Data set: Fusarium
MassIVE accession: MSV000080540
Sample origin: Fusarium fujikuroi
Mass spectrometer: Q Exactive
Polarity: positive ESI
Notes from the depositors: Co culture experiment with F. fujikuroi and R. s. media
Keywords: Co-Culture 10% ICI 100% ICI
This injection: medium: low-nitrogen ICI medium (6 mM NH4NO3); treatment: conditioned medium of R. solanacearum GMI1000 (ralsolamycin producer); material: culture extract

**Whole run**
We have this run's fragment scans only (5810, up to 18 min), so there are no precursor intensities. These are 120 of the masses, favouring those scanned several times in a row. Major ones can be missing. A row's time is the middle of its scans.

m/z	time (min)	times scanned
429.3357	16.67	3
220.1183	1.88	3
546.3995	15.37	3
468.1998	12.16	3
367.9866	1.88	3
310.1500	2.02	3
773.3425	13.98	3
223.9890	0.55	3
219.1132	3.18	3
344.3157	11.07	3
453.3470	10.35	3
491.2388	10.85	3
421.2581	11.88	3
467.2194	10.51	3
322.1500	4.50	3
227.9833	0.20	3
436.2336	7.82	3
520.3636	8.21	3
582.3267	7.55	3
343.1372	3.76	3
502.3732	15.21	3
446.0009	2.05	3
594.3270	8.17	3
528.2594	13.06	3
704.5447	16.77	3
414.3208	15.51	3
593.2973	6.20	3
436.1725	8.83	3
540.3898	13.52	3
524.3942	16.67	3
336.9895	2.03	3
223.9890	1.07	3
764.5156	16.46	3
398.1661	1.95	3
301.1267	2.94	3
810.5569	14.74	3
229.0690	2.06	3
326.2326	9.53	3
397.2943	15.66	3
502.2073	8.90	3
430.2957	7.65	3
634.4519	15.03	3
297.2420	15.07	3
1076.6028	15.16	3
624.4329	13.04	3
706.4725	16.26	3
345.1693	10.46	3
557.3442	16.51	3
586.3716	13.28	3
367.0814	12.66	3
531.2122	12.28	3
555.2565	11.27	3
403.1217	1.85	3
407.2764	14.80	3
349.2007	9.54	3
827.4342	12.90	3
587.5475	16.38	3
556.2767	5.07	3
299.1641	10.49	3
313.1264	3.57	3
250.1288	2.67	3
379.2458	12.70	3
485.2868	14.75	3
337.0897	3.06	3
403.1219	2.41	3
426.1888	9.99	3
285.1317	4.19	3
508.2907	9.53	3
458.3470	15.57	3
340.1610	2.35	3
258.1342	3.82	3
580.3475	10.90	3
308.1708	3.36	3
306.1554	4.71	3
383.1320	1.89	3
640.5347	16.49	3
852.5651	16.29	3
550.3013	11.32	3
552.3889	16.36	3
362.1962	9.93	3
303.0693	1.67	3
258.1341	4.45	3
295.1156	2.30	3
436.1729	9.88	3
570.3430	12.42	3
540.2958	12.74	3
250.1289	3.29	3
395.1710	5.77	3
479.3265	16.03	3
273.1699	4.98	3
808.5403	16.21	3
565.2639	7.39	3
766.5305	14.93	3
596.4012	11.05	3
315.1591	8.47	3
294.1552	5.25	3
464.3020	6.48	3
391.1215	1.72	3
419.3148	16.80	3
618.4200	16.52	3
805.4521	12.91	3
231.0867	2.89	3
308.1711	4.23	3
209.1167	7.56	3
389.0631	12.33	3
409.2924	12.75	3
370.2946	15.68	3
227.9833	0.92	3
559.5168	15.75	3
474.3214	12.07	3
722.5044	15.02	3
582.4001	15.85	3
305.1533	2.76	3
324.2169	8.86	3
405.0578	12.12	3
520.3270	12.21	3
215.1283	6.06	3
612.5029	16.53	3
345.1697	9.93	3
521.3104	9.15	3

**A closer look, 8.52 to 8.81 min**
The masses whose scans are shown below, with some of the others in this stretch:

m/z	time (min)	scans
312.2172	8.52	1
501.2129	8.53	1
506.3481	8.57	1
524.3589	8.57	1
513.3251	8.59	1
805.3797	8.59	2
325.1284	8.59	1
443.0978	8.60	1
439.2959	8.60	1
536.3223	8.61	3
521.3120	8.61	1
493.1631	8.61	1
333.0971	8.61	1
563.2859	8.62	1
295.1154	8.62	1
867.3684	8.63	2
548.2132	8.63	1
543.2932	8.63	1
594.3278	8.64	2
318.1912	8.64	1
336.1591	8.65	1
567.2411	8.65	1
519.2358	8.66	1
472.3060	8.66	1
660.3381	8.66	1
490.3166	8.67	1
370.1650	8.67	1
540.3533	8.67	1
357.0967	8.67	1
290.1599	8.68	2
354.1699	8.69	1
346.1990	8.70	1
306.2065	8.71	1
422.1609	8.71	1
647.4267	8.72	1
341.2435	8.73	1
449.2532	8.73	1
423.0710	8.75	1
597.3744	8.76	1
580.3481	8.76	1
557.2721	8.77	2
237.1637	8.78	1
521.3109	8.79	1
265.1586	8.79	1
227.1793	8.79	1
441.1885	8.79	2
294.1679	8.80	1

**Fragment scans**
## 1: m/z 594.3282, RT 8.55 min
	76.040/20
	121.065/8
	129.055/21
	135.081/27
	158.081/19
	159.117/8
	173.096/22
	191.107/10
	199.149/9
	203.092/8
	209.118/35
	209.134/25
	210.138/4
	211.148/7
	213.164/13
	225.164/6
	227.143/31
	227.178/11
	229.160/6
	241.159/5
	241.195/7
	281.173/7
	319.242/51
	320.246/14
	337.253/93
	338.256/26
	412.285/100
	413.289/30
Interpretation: Formula candidates: C31H48NO10+, score 0.59. If C31H48NO10+: fragments: 412.285 C26H38NO3+, 337.253 C24H33O+, 319.242 C24H31+, 241.195 C18H25+, 241.159 C17H21O+, 229.160 C16H21O+, 227.143 C16H19O+, 225.164 C17H21+, 213.164 C16H21+, 211.148 C16H19+, 209.134 C16H17+, 209.118 C12H17O3+, 203.092 C9H15O5+, 199.149 C15H19+, 191.107 C12H15O2+, 173.096 C12H13O+, 159.117 C12H15+, 158.081 C7H12NO3+, 129.055 C6H9O3+. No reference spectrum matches.

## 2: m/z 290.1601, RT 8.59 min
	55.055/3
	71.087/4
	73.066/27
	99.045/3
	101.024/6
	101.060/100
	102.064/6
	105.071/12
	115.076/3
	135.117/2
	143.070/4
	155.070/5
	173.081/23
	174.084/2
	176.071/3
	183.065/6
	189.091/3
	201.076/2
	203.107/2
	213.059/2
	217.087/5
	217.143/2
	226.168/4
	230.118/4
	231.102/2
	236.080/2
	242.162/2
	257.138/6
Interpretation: Likely formula C13H20O6 ([M+NH4]+, ion C13H24NO6+).
Peaks: 173.081 = C8H13O4+ | 155.070 = C8H11O3+ | 143.070 = C7H11O3+ | 105.071 = C8H9+ | 101.060 = C5H9O2+ | 101.024 = C4H5O3+ | 73.066 = C4H9O+

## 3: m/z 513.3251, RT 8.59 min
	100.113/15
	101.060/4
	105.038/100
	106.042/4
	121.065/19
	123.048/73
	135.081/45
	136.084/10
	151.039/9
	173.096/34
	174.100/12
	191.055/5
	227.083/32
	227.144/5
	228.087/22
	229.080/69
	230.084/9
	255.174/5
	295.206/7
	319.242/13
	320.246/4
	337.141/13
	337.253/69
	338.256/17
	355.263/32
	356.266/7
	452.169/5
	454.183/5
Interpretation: Fragments with one fitting formula: 100.113 C6H14N+. Formula: undetermined. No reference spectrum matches.

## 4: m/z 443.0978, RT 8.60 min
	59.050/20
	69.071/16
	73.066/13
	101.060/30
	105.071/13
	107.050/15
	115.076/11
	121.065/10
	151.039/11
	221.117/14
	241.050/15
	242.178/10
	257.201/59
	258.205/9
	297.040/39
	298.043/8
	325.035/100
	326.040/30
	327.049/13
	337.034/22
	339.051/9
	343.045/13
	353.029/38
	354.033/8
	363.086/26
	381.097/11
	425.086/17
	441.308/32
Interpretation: Neutral losses: C6H10O4 to 297.040. Fragments with one fitting formula: 115.076 C6H11O2+, 107.050 C7H7O+, 105.071 C8H9+, 101.060 C5H9O2+, 73.066 C4H9O+, 69.071 C5H9+. Formula: undetermined. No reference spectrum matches.

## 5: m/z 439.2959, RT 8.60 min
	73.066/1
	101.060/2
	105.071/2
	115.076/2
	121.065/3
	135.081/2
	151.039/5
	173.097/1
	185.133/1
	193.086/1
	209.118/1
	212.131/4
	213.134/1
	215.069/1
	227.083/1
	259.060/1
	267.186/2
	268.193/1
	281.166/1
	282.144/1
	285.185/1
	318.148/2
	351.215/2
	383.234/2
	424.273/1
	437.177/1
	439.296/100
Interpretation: Neutral losses: C4H8 to 383.234. Fragments with one fitting formula: 115.076 C6H11O2+, 105.071 C8H9+, 101.060 C5H9O2+, 73.066 C4H9O+. Formula candidates: C27H39N2O3+, score 0.23. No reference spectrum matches.

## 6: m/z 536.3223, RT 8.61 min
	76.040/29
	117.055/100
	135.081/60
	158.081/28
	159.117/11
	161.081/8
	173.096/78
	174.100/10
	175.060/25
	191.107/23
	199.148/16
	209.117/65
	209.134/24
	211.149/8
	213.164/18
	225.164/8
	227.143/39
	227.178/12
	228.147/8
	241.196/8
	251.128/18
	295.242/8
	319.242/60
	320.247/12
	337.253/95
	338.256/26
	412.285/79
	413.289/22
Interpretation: Tentative composition C29H46NO8+.
Peaks: 412.285 = C26H38NO3+ | 337.253 = C24H33O+ | 295.242 = C22H31+ | 251.128 = C14H19O4+ | 241.196 = C18H25+ | 227.143 = C16H19O+ | 225.164 = C17H21+ | 213.164 = C16H21+ | 211.149 = C16H19+ | 209.134 = C16H17+ | 209.117 = C12H17O3+ | 199.148 = C15H19+ | 191.107 = C12H15O2+ | 175.060 = C7H11O5+ | 173.096 = C12H13O+ | 161.081 = C7H13O4+ | 159.117 = C12H15+ | 158.081 = C7H12NO3+ | 117.055 = C5H9O3+ | 76.040 = C2H6NO2+

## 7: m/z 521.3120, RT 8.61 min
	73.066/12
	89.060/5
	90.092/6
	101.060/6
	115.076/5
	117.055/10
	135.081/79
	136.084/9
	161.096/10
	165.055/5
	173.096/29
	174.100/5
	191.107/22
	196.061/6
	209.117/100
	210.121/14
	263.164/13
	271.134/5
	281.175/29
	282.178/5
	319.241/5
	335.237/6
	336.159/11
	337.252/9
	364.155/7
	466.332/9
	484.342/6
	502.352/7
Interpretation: Likely formula C29H44O8 ([M+H]+, ion C29H45O8+). Likely class: Benzene and substituted derivatives.
Peaks: 337.252 = C24H33O+ | 336.159 = C18H24O6+• | 281.175 = C16H25O4+ | 271.134 = C17H19O3+ | 263.164 = C16H23O3+ | 209.117 = C12H17O3+ | 191.107 = C12H15O2+ | 173.096 = C12H13O+ | 165.055 = C9H9O3+ | 161.096 = C11H13O+ | 117.055 = C5H9O3+ | 115.076 = C6H11O2+ | 101.060 = C5H9O2+ | 73.066 = C4H9O+

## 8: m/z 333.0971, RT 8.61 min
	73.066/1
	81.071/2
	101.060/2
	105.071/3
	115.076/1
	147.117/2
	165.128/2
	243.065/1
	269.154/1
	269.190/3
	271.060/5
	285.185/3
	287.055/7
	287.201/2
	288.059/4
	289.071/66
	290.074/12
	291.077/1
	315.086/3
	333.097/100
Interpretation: Likely formula C17H16O7 ([M+H]+, ion C17H17O7+).
Peaks: 333.097 = precursor | 315.086 = C17H15O6+ | 289.071 = C15H13O6+ | 287.055 = C15H11O6+ | 271.060 = C15H11O5+

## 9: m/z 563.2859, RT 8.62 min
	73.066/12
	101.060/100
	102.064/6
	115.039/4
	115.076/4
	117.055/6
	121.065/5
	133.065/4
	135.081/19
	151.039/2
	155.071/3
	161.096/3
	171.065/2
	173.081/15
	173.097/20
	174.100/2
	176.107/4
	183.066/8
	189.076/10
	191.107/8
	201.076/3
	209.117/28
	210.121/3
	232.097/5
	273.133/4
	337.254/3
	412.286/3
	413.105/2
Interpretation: Fragments with one fitting formula: 117.055 C5H9O3+, 101.060 C5H9O2+, 73.066 C4H9O+. Formula: undetermined. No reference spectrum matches.

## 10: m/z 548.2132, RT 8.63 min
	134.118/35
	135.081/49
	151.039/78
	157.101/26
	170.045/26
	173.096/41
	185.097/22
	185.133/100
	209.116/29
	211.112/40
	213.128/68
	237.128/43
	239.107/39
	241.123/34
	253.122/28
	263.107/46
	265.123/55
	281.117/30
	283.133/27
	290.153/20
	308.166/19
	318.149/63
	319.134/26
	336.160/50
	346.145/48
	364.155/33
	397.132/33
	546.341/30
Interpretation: Likely formula C27H33NO11 ([M+H]+, ion C27H34NO11+).
Peaks: 397.132 = C25H19NO4+• | 364.155 = C22H22NO4+ | 336.160 = C21H22NO3+ | 319.134 = C21H19O3+ | 318.149 = C21H20NO2+ | 308.166 = C20H22NO2+ | 290.153 = C20H20NO+ | 283.133 = C18H19O3+ | 281.117 = C18H17O3+ | 265.123 = C18H17O2+ | 263.107 = C18H15O2+ | 253.122 = C17H17O2+ | 241.123 = C16H17O2+ | 239.107 = C16H15O2+ | 237.128 = C17H17O+ | 213.128 = C15H17O+ | 211.112 = C15H15O+ | 185.133 = C14H17+ | 185.097 = C13H13O+ | 173.096 = C12H13O+ | 170.045 = C7H8NO4+ | 157.101 = C12H13+ | 151.039 = C8H7O3+ | 134.118 = C6H16NO2+

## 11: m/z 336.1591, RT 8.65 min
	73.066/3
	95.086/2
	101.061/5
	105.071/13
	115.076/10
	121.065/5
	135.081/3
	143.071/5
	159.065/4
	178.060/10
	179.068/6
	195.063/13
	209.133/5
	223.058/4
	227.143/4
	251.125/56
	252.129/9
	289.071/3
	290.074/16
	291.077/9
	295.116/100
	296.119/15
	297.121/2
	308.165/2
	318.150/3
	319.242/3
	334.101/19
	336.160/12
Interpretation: Ion formula C21H22NO3+; adduct and structure open. This scan alone may not settle the call. Some main peaks are unassigned, so the spectrum may be mixed.

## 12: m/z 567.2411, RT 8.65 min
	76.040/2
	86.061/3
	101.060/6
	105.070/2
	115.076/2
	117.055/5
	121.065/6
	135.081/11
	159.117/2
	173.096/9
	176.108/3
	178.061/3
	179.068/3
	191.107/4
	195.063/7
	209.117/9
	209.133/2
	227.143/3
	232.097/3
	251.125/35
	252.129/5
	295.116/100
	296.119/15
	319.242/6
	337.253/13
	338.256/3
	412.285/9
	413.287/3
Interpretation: Appears at about the same time as scan 2, and the two masses fit one molecule, C13H20O6, as [M+NH4]+ there and [2M+Na]+ here. The ion is then C26H40NaO12+.
Peaks: 295.116 = C13H20NaO6+ | 251.125 = C12H20NaO4+ | 209.117 = C12H17O3+ | 195.063 = C8H12NaO4+ | 191.107 = C12H15O2+ | 173.096 = C12H13O+ | 117.055 = C5H9O3+ | 101.060 = C5H9O2+

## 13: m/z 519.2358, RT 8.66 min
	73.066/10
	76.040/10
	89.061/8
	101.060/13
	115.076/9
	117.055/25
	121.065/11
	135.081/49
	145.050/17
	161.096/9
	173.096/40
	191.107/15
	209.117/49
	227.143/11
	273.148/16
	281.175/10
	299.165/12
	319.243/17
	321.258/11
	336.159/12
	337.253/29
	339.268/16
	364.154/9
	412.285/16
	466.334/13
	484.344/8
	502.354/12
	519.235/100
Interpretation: Fragments with one fitting formula: 117.055 C5H9O3+, 115.076 C6H11O2+, 101.060 C5H9O2+, 89.061 C4H9O2+, 76.040 C2H6NO2+, 73.066 C4H9O+. Commonly read as 89.061 (polyethylene glycol unit), though other structures fit. Formula: undetermined. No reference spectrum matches.

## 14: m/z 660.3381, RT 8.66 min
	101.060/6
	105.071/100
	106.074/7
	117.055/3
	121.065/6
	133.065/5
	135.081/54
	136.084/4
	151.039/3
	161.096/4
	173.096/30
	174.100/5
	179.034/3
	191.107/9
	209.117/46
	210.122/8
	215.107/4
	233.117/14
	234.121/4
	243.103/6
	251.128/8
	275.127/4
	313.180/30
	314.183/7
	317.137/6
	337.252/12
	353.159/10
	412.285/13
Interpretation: Fragments with one fitting formula: 105.071 C8H9+, 101.060 C5H9O2+. Formula: undetermined. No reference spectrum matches.

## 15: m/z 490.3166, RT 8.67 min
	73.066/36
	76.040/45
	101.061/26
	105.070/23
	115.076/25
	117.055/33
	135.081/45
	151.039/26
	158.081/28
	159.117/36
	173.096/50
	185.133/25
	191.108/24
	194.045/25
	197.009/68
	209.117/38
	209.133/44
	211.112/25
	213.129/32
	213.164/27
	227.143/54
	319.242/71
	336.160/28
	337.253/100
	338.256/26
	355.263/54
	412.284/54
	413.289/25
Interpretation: Ion formula C28H44NO6+; adduct and structure open. Likely class: Steroids and steroid derivatives.
Peaks: 412.284 = C26H38NO3+ | 355.263 = C24H35O2+ | 337.253 = C24H33O+ | 227.143 = C16H19O+ | 213.164 = C16H21+ | 213.129 = C15H17O+ | 211.112 = C15H15O+ | 209.133 = C16H17+ | 209.117 = C12H17O3+ | 197.009 = C8H5O6+ | 194.045 = C9H8NO4+ | 191.108 = C12H15O2+ | 185.133 = C14H17+ | 173.096 = C12H13O+ | 159.117 = C12H15+ | 158.081 = C7H12NO3+ | 151.039 = C8H7O3+ | 117.055 = C5H9O3+ | 115.076 = C6H11O2+ | 105.070 = C8H9+ | 101.061 = C5H9O2+ | 76.040 = C2H6NO2+ | 73.066 = C4H9O+

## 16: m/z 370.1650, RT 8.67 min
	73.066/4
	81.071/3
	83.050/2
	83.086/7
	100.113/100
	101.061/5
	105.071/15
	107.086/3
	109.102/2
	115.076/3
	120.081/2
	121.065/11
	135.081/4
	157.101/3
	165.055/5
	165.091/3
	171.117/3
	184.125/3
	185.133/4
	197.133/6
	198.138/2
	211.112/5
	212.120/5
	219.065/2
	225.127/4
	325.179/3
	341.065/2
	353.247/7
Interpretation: Tentative composition C21H24NO5+.
Peaks: 211.112 = C15H15O+ | 197.133 = C15H17+ | 185.133 = C14H17+ | 165.055 = C9H9O3+ | 105.071 = C8H9+ | 101.061 = C5H9O2+ | 100.113 = C6H14N+ | 83.086 = C6H11+

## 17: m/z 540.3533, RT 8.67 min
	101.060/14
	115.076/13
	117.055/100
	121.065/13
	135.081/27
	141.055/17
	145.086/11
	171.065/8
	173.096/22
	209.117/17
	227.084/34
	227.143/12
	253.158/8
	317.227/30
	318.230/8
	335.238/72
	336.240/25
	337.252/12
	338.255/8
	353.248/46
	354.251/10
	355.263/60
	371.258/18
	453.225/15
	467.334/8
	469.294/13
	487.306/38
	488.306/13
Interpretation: Ion formula C29H50NO8+; adduct and structure open. Likely class: Steroids and steroid derivatives.
Peaks: 487.306 = C29H43O6+ | 469.294 = C29H41O5+ | 338.255 = C16H36NO6+ | 253.158 = C18H21O+ | 227.143 = C16H19O+ | 209.117 = C12H17O3+ | 173.096 = C12H13O+ | 171.065 = C8H11O4+ | 145.086 = C7H13O3+ | 141.055 = C7H9O3+ | 117.055 = C5H9O3+ | 115.076 = C6H11O2+ | 101.060 = C5H9O2+

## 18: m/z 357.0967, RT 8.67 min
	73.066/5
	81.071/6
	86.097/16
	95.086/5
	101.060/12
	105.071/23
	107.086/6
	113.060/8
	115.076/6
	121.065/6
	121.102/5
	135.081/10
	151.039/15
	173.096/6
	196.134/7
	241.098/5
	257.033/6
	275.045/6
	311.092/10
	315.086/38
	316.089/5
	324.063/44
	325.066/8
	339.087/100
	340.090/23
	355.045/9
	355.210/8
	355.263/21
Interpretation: Neutral losses: H2O to 339.087, C2H2O to 315.086, CH2O2 to 311.092. Fragments with one fitting formula: 121.102 C9H13+, 115.076 C6H11O2+, 113.060 C6H9O2+, 107.086 C8H11+, 105.071 C8H9+, 101.060 C5H9O2+, 95.086 C7H11+, 86.097 C5H12N+, 81.071 C6H9+, 73.066 C4H9O+. Commonly read as 86.097 (leucine or isoleucine immonium), though other structures fit. Formula: undetermined. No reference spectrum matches.

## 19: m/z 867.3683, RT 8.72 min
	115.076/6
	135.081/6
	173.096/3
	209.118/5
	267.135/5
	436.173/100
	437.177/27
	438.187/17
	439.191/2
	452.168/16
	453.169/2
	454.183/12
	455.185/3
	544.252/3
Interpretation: Fragments with one fitting formula: 115.076 C6H11O2+. Formula: undetermined. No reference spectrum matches.

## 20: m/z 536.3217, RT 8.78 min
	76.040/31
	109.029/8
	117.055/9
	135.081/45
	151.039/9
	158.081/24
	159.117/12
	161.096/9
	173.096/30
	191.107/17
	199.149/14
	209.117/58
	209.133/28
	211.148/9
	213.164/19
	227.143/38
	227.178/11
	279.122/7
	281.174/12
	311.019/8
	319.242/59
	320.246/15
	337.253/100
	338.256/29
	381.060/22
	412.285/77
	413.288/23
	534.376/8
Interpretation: Tentative composition C29H46NO8+.
Peaks: 412.285 = C26H38NO3+ | 337.253 = C24H33O+ | 227.143 = C16H19O+ | 213.164 = C16H21+ | 211.148 = C16H19+ | 209.133 = C16H17+ | 209.117 = C12H17O3+ | 199.149 = C15H19+ | 191.107 = C12H15O2+ | 173.096 = C12H13O+ | 161.096 = C11H13O+ | 159.117 = C12H15+ | 158.081 = C7H12NO3+ | 151.039 = C8H7O3+ | 117.055 = C5H9O3+ | 109.029 = C6H5O2+ | 76.040 = C2H6NO2+

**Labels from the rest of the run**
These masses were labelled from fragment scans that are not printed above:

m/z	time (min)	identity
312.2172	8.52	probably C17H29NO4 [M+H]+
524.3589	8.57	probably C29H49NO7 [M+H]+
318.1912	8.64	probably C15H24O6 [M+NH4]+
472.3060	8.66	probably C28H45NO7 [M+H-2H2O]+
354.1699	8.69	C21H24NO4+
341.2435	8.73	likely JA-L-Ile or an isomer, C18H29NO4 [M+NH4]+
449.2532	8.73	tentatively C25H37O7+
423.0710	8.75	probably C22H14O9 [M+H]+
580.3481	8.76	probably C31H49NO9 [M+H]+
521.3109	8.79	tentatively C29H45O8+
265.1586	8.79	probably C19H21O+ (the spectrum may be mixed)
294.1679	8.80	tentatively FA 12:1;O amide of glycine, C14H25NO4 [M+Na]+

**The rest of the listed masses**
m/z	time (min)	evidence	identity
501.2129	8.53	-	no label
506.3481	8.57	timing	probably [M+H-H2O]+ of the molecule that gives 524.3589 (C29H49NO7)
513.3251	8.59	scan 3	no label
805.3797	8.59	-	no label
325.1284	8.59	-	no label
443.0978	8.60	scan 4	no label
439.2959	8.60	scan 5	no label
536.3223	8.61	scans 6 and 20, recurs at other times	tentatively C29H46NO8+ (perhaps background, or a peak's tail)
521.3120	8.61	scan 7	probably C29H44O8 [M+H]+
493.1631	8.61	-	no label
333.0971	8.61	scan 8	probably C17H16O7 [M+H]+
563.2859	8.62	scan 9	no label
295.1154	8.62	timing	probably [M+Na]+ of the molecule that gives 290.1599 (C13H20O6)
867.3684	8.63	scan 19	no label
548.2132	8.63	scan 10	probably C27H33NO11 [M+H]+
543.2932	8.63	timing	probably [M+Na]+ of the molecule that gives 521.3120 (C29H44O8)
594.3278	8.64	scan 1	no label
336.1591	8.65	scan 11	probably C21H22NO3+ (the spectrum may be mixed)
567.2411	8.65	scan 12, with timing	probably [2M+Na]+ of the molecule that gives 290.1599 (C13H20O6)
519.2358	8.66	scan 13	no label
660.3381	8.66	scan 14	no label
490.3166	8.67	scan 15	C28H44NO6+
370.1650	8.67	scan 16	tentatively C21H24NO5+
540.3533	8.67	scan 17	C29H50NO8+
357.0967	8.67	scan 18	no label
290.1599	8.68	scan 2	probably C13H20O6 [M+NH4]+
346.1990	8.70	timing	probably [M+Na]+ of the molecule that gives 341.2435 (likely JA-L-Ile or an isomer)
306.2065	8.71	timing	probably [M+H-H2O]+ of the molecule that gives 341.2435 (likely JA-L-Ile or an isomer)
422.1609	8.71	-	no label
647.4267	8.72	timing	probably [2M+H]+ of the molecule that gives 341.2435 (likely JA-L-Ile or an isomer)
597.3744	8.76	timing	probably [M+NH4]+ of the molecule that gives 580.3481 (C31H49NO9)
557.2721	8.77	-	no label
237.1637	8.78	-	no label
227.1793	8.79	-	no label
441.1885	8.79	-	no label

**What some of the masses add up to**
- At 8.57 min, 2 masses probably come from one molecule, C29H49NO7: 524.3589 [M+H]+ and 506.3481 [M+H-H2O]+.
- At 8.61 min, 2 masses probably come from one molecule, C29H44O8: 521.3120 [M+H]+ and 543.2932 [M+Na]+.
- At 8.68 min, 3 masses probably come from one molecule, C13H20O6: 290.1599 [M+NH4]+, 295.1154 [M+Na]+ and 567.2411 [2M+Na]+.
- At 8.73 min, 4 masses probably come from one molecule, likely JA-L-Ile or an isomer (C18H29NO4): 341.2435 [M+NH4]+, 346.1990 [M+Na]+, 306.2065 [M+H-H2O]+ and 647.4267 [2M+H]+.
- At 8.76 min, 2 masses probably come from one molecule, C31H49NO9: 580.3481 [M+H]+ and 597.3744 [M+NH4]+.